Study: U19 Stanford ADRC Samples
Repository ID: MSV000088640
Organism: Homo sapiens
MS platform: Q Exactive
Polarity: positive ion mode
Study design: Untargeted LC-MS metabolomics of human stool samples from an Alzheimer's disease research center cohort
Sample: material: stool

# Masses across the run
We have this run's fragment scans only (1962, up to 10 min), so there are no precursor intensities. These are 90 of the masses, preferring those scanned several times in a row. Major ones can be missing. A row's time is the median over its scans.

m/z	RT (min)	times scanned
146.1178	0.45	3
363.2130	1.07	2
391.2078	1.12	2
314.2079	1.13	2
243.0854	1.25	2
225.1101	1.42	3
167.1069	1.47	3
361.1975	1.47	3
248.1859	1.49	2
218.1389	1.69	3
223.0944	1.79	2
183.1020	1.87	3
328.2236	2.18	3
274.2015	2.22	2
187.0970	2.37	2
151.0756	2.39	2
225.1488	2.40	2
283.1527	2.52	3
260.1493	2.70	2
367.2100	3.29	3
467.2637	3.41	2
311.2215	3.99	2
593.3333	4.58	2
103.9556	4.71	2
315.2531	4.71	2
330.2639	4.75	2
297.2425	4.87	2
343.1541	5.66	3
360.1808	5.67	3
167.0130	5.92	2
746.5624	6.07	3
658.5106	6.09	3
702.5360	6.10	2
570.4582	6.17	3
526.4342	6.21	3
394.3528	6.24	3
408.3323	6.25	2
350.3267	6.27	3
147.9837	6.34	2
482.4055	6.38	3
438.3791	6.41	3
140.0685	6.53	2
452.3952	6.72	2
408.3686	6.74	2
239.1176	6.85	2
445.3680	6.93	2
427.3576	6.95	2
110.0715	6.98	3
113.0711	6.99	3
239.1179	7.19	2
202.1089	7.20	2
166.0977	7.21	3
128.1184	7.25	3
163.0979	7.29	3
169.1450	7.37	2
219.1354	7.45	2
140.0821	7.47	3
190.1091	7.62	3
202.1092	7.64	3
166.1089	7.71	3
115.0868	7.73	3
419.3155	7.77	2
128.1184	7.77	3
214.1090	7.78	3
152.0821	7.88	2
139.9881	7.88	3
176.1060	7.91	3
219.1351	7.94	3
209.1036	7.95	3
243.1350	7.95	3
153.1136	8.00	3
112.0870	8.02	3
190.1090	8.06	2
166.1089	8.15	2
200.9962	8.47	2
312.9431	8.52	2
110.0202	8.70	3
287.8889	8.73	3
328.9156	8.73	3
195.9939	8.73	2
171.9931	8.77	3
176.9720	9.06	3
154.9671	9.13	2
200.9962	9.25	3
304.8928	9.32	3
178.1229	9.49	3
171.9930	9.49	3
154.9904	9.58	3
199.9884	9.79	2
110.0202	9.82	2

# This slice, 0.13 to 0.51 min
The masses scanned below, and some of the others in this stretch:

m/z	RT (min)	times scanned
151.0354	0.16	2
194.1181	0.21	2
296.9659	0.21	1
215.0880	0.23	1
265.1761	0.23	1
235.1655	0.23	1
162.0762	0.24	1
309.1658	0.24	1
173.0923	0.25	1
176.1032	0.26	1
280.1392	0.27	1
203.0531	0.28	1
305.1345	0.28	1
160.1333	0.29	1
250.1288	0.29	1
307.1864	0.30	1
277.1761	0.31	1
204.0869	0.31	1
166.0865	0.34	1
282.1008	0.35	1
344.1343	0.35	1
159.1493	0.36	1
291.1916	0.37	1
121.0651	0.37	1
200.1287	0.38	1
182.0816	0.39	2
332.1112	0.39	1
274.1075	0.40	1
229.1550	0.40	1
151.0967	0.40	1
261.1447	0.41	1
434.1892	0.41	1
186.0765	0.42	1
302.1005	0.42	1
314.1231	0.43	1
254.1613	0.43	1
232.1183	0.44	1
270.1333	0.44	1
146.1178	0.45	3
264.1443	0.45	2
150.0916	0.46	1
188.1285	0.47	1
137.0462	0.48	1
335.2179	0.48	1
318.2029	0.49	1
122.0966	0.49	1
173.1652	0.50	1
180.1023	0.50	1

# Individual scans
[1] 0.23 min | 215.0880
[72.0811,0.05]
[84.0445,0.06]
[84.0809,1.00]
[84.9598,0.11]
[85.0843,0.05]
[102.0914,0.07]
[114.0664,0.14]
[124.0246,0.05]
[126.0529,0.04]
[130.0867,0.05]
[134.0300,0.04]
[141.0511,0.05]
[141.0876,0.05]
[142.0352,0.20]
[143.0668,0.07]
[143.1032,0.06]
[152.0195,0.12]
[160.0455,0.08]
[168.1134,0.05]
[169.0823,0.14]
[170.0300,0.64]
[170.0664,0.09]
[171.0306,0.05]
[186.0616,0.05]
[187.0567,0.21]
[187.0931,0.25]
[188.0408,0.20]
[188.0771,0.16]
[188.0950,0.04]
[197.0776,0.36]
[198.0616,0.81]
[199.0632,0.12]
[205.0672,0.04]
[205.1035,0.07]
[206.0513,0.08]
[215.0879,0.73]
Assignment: Mass differences fit NH3 to 198.0616, H2O to 197.0776, CO to 187.0931, C2H7N to 170.0300. Low-mass fragments fit 114.0664 C4H8N3O+.

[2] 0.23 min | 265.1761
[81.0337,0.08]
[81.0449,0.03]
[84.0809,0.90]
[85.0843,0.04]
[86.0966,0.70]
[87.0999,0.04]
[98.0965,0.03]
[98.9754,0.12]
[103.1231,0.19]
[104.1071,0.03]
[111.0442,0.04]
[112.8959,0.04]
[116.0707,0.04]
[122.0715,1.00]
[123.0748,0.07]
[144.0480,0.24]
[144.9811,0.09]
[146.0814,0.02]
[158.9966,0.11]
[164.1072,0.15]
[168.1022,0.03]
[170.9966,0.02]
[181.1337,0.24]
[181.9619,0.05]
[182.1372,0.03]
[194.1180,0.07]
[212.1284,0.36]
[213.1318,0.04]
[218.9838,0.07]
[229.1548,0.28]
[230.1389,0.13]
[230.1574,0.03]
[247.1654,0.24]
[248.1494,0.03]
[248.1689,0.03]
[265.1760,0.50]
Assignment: C11H25N2O5+; most likely C11H24N2O5 as [M+H]+. No structure assigned. Estimated probability 0.73.
Ranked candidates for C11H24N2O5 [M+H]+: NCCCCCNCC(=O)C(O)C(O)C(O)CO (in silico), p=17%; something else, p=83%

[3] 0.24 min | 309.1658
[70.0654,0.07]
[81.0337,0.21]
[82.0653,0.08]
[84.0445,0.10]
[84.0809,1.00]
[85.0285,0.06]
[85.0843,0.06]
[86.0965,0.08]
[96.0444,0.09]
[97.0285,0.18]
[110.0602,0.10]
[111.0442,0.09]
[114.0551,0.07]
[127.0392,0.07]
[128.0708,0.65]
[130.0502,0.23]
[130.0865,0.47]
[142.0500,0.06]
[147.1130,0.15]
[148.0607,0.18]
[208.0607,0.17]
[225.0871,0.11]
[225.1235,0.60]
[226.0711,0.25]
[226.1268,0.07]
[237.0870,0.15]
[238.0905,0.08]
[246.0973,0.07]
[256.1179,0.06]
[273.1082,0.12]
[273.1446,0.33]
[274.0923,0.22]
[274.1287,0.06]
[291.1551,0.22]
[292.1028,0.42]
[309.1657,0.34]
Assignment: Peaks explained: 273.1446 C12H21N2O5+, 225.1235 C11H17N2O3+, 130.0865 C6H12NO2+, 130.0502 C5H8NO3+, 128.0708 C6H10NO2+, 84.0809 C5H10N+. Likely fructosyl-lysine, NC(CCCCNCC(=O)C(O)C(O)C(O)CO)C(=O)O (C12H24N2O7, [M+H]+). Estimated probability 0.77. Class: Carboxylic acids and derivatives.
Ranked candidates for C12H24N2O7 [M+H]+: fructosyl-lysine, NC(CCCCNCC(=O)C(O)C(O)C(O)CO)C(=O)O, p=77%; something else, p=23%

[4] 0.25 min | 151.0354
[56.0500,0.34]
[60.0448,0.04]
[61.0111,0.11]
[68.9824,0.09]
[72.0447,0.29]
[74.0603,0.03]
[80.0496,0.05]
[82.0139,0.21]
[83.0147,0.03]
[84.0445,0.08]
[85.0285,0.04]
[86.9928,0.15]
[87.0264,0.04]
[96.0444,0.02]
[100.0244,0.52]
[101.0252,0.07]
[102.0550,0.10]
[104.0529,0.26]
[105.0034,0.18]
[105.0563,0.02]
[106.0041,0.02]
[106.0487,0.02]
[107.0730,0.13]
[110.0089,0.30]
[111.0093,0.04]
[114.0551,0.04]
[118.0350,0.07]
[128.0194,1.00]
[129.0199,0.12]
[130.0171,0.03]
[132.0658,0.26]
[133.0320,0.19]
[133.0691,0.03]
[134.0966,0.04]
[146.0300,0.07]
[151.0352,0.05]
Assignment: Reads as magnesium adduct ion (MgC5H7N2O2+). This scan alone may not settle the call. Estimated probability 0.77.

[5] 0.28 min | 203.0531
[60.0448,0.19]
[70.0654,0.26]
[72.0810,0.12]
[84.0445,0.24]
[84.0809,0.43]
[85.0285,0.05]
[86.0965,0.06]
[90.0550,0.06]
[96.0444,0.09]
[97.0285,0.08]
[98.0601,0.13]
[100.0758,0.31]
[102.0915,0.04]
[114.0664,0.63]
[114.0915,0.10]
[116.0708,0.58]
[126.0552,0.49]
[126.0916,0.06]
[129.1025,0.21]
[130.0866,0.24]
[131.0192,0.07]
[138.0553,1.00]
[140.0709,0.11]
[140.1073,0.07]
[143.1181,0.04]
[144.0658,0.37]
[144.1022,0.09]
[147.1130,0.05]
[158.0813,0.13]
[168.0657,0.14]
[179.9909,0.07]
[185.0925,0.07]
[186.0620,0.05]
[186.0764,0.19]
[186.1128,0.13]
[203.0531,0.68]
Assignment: Low-mass fragments fit 138.0553 C7H8NO2+, 126.0552 C6H8NO2+, 98.0601 C5H8NO+, 84.0445 C4H6NO+, 60.0448 C2H6NO+.

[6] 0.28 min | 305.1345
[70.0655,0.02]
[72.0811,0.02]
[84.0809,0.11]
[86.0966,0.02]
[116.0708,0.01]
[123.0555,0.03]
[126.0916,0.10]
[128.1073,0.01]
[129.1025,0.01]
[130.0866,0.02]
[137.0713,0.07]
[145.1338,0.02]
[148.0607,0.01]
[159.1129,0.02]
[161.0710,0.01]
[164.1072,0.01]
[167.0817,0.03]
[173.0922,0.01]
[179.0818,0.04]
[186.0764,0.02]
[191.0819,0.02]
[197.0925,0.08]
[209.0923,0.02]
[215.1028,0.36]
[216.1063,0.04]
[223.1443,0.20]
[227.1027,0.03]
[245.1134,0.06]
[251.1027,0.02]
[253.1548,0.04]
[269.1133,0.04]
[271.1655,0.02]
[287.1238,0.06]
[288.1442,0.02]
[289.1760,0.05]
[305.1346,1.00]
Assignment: C12H21N2O7+; most likely C12H20N2O7 as [M+H]+. No structure assigned. Estimated probability 0.92.
Ranked candidates for C12H20N2O7 [M+H]+: OCC(O)C(O)Cc1cncc(C(O)C(O)C(O)CO)n1, p=9%; Deoxyfructosazine, OCC(O)C(O)Cc1cnc(C(O)C(O)C(O)CO)cn1, p=6%; something else, p=85%

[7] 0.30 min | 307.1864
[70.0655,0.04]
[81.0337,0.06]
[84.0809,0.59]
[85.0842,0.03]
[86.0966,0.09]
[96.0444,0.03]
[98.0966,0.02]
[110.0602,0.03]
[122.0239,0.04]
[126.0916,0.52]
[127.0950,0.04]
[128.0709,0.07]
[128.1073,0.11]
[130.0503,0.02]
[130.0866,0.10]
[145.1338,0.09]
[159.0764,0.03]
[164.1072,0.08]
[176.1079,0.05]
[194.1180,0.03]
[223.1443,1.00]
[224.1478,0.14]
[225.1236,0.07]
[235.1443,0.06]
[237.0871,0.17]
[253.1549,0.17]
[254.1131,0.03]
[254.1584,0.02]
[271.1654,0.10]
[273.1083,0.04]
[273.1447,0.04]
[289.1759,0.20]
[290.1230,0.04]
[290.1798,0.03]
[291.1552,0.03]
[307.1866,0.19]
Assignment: C13H27N2O6+; most likely C13H26N2O6 as [M+H]+. No structure assigned. Estimated probability 0.97. Class: Organooxygen compounds.
Ranked candidates for C13H26N2O6 [M+H]+: CC(=O)NCCCCCNCC(=O)C(O)C(O)C(O)CO (in silico), p=18%; CC(=O)NCCCCCNCC1(O)OC(CO)C(O)C1O (in silico), p=3%; something else, p=79%

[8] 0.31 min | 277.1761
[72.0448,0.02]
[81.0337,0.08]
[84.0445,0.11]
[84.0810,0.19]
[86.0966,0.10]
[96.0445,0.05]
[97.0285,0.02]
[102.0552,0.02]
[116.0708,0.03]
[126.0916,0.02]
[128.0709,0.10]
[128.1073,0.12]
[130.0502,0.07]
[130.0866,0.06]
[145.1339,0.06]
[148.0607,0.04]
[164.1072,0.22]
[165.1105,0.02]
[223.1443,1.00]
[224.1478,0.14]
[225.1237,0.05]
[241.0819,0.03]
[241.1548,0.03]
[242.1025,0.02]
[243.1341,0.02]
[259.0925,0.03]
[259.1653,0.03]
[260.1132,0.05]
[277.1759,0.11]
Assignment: C12H25N2O5+; most likely C12H24N2O5 as [M+H]+. No structure assigned. Estimated probability 0.96.
Ranked candidates for C12H24N2O5 [M+H]+: CC(=O)NCCCCCNCC(=O)C(O)C(O)CO (in silico), p=15%; CC(=O)NCCCCCNCC1(O)OCC(O)C1O (in silico), p=5%; something else, p=80%

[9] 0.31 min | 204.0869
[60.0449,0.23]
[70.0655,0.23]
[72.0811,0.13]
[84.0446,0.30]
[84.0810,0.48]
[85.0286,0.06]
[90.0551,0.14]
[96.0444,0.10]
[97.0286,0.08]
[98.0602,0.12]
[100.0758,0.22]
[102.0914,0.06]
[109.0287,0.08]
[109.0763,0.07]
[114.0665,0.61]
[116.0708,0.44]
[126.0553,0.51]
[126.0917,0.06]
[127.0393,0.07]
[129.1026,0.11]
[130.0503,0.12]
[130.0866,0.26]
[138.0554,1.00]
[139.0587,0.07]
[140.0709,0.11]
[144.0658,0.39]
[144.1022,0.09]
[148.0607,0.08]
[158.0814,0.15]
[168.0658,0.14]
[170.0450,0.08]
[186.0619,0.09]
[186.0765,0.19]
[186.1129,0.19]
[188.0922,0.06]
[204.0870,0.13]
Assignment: Fragment formulas: 138.0554 C7H8NO2+, 126.0553 C6H8NO2+. [M+H-H2O]+ of C8H15NO6; probably N-acetylglucosamine, CC(=O)NC1C(O)OC(CO)C(O)C1O or a near isomer. Estimated probability 0.73.
Ranked candidates for C8H15NO6 [M+H-H2O]+: N-acetylglucosamine, CC(=O)NC1C(O)OC(CO)C(O)C1O, p=43%; N-Acetyl-D-Mannosamine, CC(=O)NC(C=O)C(O)C(O)C(O)CO, p=5%; CC(=O)NC1C(O)C(O)OC(CO)C1O, p=4%; something else, p=48%

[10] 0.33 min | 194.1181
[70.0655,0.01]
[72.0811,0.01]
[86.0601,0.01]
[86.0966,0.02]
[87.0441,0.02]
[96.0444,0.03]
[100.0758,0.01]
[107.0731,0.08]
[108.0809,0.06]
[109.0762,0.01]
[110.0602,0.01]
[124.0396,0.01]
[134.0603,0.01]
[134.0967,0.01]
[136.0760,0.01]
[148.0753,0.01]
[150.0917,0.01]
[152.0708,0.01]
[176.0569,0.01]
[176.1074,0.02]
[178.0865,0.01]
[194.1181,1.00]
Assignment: C11H16NO2+; most likely C11H15NO2 as [M+H]+. No structure assigned. Estimated probability 0.74.

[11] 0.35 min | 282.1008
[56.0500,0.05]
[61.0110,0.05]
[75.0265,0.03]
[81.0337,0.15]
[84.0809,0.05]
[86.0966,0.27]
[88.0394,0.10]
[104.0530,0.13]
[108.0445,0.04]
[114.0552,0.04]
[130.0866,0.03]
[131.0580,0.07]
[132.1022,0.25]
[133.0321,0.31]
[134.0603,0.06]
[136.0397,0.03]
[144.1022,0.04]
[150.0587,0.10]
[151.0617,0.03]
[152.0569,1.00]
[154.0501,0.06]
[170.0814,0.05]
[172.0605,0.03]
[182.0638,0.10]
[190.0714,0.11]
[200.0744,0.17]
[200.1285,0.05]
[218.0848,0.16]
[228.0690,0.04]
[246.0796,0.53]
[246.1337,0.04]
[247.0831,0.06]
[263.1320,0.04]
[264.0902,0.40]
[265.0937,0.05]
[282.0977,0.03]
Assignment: C10H20NO6S+; most likely C10H19NO6S as [M+H]+. No structure assigned. This scan alone may not settle the call. Estimated probability 0.80.

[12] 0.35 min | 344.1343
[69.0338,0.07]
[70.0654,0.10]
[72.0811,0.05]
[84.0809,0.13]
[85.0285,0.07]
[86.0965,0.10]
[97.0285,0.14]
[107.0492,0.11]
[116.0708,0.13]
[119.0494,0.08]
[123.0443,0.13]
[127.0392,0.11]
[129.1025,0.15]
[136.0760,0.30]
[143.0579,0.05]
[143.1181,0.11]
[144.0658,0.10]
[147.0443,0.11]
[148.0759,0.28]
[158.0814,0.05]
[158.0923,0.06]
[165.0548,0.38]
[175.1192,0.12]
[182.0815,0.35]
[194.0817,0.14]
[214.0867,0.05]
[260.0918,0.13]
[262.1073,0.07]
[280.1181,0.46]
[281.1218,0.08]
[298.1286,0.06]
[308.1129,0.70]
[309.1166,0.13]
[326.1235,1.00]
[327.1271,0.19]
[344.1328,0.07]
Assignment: C15H22NO8+; most likely C15H21NO8 as [M+H]+. No structure assigned. Estimated probability 0.96. Class: Carboxylic acids and derivatives.
Ranked candidates for C15H21NO8 [M+H]+: N-(1-deoxy-fructopyranos-1-yl)-tyrosine betaine, O=C(O)C(Cc1ccc(O)cc1)NCC1(O)OCC(O)C(O)C1O, p=18%; N-Fructosyl tyrosine, O=C(O)C(Cc1ccc(O)cc1)NCC1(O)OC(CO)C(O)C1O, p=17%; O=C(O)C(Cc1ccc(O)cc1)NCC(=O)C(O)C(O)C(O)CO, p=3%; something else, p=62%

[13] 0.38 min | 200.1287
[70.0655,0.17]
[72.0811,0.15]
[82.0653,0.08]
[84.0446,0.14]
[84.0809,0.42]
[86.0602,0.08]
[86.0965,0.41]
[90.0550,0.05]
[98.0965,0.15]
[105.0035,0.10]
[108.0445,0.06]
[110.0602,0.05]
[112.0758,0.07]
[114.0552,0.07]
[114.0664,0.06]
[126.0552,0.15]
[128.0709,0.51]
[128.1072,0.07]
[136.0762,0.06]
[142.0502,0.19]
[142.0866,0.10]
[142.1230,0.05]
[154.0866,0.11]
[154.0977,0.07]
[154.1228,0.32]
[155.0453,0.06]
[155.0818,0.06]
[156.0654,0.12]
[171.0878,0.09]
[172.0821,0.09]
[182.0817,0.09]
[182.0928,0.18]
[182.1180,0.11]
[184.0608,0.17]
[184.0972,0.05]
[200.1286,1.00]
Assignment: C10H18NO3+; most likely C10H17NO3 as [M+H]+. No structure assigned. Estimated probability 0.79.

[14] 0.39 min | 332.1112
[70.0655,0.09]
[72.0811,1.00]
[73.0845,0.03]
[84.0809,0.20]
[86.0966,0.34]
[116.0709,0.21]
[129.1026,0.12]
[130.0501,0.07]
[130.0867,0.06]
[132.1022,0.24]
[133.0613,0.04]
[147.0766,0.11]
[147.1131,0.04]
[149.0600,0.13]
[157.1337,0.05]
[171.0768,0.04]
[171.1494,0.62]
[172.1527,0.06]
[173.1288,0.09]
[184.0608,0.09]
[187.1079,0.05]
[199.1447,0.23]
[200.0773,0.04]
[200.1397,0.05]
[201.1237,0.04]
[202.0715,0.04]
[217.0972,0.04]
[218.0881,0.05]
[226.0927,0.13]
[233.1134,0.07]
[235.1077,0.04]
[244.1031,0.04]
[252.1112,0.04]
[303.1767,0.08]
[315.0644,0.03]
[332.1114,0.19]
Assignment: Low-mass fragments fit 171.1494 C9H19N2O+, 132.1022 C6H14NO2+, 116.0709 C5H10NO2+, 86.0966 C5H12N+, 72.0811 C4H10N+.

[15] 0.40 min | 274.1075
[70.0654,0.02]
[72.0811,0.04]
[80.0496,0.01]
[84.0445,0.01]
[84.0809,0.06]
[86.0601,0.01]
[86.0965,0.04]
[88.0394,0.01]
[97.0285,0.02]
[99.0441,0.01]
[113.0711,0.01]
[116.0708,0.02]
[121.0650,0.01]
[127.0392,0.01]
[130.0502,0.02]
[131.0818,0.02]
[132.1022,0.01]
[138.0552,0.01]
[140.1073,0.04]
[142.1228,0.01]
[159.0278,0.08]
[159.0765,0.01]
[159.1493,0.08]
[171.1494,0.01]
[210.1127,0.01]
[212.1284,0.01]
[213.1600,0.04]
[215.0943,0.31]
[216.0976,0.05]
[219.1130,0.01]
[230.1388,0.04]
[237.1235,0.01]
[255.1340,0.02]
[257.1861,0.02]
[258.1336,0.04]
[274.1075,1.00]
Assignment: Ranked ion formulas (unconfirmed): C15H16NO4+ 0.50. Top candidate: [M+H]+ of C15H15NO4. Low-mass fragments fit 130.0502 C5H8NO3+, 97.0285 C5H5O2+, 86.0965 C5H12N+, 84.0809 C5H10N+, 72.0811 C4H10N+.

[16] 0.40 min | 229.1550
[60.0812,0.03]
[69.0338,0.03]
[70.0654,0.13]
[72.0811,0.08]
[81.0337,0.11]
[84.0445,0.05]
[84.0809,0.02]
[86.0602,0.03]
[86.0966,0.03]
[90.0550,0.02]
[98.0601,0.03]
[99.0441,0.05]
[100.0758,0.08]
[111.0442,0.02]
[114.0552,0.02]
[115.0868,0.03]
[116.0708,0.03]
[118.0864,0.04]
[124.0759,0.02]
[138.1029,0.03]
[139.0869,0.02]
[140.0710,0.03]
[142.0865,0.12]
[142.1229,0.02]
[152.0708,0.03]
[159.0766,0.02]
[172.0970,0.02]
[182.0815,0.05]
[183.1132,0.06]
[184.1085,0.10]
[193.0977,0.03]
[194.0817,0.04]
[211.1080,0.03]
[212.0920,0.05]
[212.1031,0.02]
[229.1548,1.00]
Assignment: Best ion formula, uncertain: C11H21N2O3+. Estimated probability 0.58.

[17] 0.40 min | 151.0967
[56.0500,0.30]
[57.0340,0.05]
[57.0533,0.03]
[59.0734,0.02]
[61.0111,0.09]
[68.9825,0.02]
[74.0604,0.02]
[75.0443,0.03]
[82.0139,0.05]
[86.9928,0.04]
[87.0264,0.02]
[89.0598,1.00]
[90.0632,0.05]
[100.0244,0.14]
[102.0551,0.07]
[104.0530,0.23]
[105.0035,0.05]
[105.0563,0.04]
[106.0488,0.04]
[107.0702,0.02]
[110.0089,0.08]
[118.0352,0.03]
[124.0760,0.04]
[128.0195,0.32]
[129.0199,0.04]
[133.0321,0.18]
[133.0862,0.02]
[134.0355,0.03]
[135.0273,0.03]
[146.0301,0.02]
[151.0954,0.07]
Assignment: Peaks explained: 89.0598 C4H9O2+, 57.0340 C3H5O+. [M+H]+ of C6H14O4; best candidate, uncertain: Triethylene glycol, OCCOCCOCCO.

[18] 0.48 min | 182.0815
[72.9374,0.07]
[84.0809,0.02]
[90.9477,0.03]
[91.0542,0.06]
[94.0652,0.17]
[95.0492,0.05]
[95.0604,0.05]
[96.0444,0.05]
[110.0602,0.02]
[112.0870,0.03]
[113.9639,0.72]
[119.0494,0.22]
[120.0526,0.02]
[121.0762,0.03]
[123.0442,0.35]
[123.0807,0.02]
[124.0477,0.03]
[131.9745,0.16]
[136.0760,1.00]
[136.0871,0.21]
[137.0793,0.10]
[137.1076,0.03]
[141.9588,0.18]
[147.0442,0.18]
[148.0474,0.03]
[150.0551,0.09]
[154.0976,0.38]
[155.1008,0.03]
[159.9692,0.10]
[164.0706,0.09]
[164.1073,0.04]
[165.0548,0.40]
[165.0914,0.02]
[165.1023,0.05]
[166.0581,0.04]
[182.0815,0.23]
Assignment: [M+H]+ of C9H11NO3; probably Tyrosine, NC(Cc1ccc(O)cc1)C(=O)O or a near isomer. Estimated probability 0.86. Class: Carboxylic acids and derivatives.
Ranked candidates for C9H11NO3 [M+H]+: Tyrosine, NC(Cc1ccc(O)cc1)C(=O)O, p=46%; something else, p=54%

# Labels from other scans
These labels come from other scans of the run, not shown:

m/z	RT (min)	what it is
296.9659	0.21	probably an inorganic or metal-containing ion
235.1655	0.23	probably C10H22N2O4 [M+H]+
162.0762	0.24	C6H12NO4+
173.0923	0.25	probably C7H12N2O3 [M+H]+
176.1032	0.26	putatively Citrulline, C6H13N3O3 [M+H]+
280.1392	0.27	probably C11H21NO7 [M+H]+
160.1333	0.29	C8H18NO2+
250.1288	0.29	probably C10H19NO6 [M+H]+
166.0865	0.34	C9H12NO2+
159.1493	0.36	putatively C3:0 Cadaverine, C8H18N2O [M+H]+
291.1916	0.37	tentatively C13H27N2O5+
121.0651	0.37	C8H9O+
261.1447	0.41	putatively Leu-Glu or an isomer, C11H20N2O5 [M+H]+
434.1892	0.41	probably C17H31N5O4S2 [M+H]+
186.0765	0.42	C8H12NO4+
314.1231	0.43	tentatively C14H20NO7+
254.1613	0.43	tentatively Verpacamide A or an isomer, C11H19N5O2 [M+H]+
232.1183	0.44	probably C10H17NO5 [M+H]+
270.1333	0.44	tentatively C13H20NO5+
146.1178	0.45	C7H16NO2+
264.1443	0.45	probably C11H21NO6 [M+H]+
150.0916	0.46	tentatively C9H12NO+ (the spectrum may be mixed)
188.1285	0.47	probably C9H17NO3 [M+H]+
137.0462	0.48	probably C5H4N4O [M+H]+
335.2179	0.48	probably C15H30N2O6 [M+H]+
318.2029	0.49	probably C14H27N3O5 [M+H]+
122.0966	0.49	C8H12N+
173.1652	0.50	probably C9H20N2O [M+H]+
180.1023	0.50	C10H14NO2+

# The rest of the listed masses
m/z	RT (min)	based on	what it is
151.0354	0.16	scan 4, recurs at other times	probably a magnesium adduct ion (perhaps background, or a peak's tail)
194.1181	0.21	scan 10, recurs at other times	probably C11H15NO2 [M+H]+ (perhaps background, or a peak's tail)
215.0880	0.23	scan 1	not assigned
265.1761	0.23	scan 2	probably C11H24N2O5 [M+H]+
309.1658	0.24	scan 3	likely fructosyl-lysine, C12H24N2O7 [M+H]+
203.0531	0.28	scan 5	not assigned
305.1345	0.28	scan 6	probably C12H20N2O7 [M+H]+
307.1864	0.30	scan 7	probably C13H26N2O6 [M+H]+
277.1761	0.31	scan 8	probably C12H24N2O5 [M+H]+
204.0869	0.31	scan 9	likely N-acetylglucosamine or an isomer, C8H15NO6 [M+H-H2O]+
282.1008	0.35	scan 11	probably C10H19NO6S [M+H]+
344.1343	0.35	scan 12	probably C15H21NO8 [M+H]+
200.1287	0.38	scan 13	probably C10H17NO3 [M+H]+
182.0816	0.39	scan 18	likely Tyrosine or an isomer, C9H11NO3 [M+H]+
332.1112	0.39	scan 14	not assigned
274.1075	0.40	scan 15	not assigned
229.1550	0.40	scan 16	tentatively C11H21N2O3+
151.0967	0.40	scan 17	tentatively Triethylene glycol, C6H14O4 [M+H]+, usually a lab contaminant
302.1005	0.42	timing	probably [M+K]+ of the molecule that gives 264.1443 (C11H21NO6)

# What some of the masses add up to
- At 0.45 min, 2 masses probably come from one molecule, C11H21NO6: 264.1443 [M+H]+ and 302.1005 [M+K]+.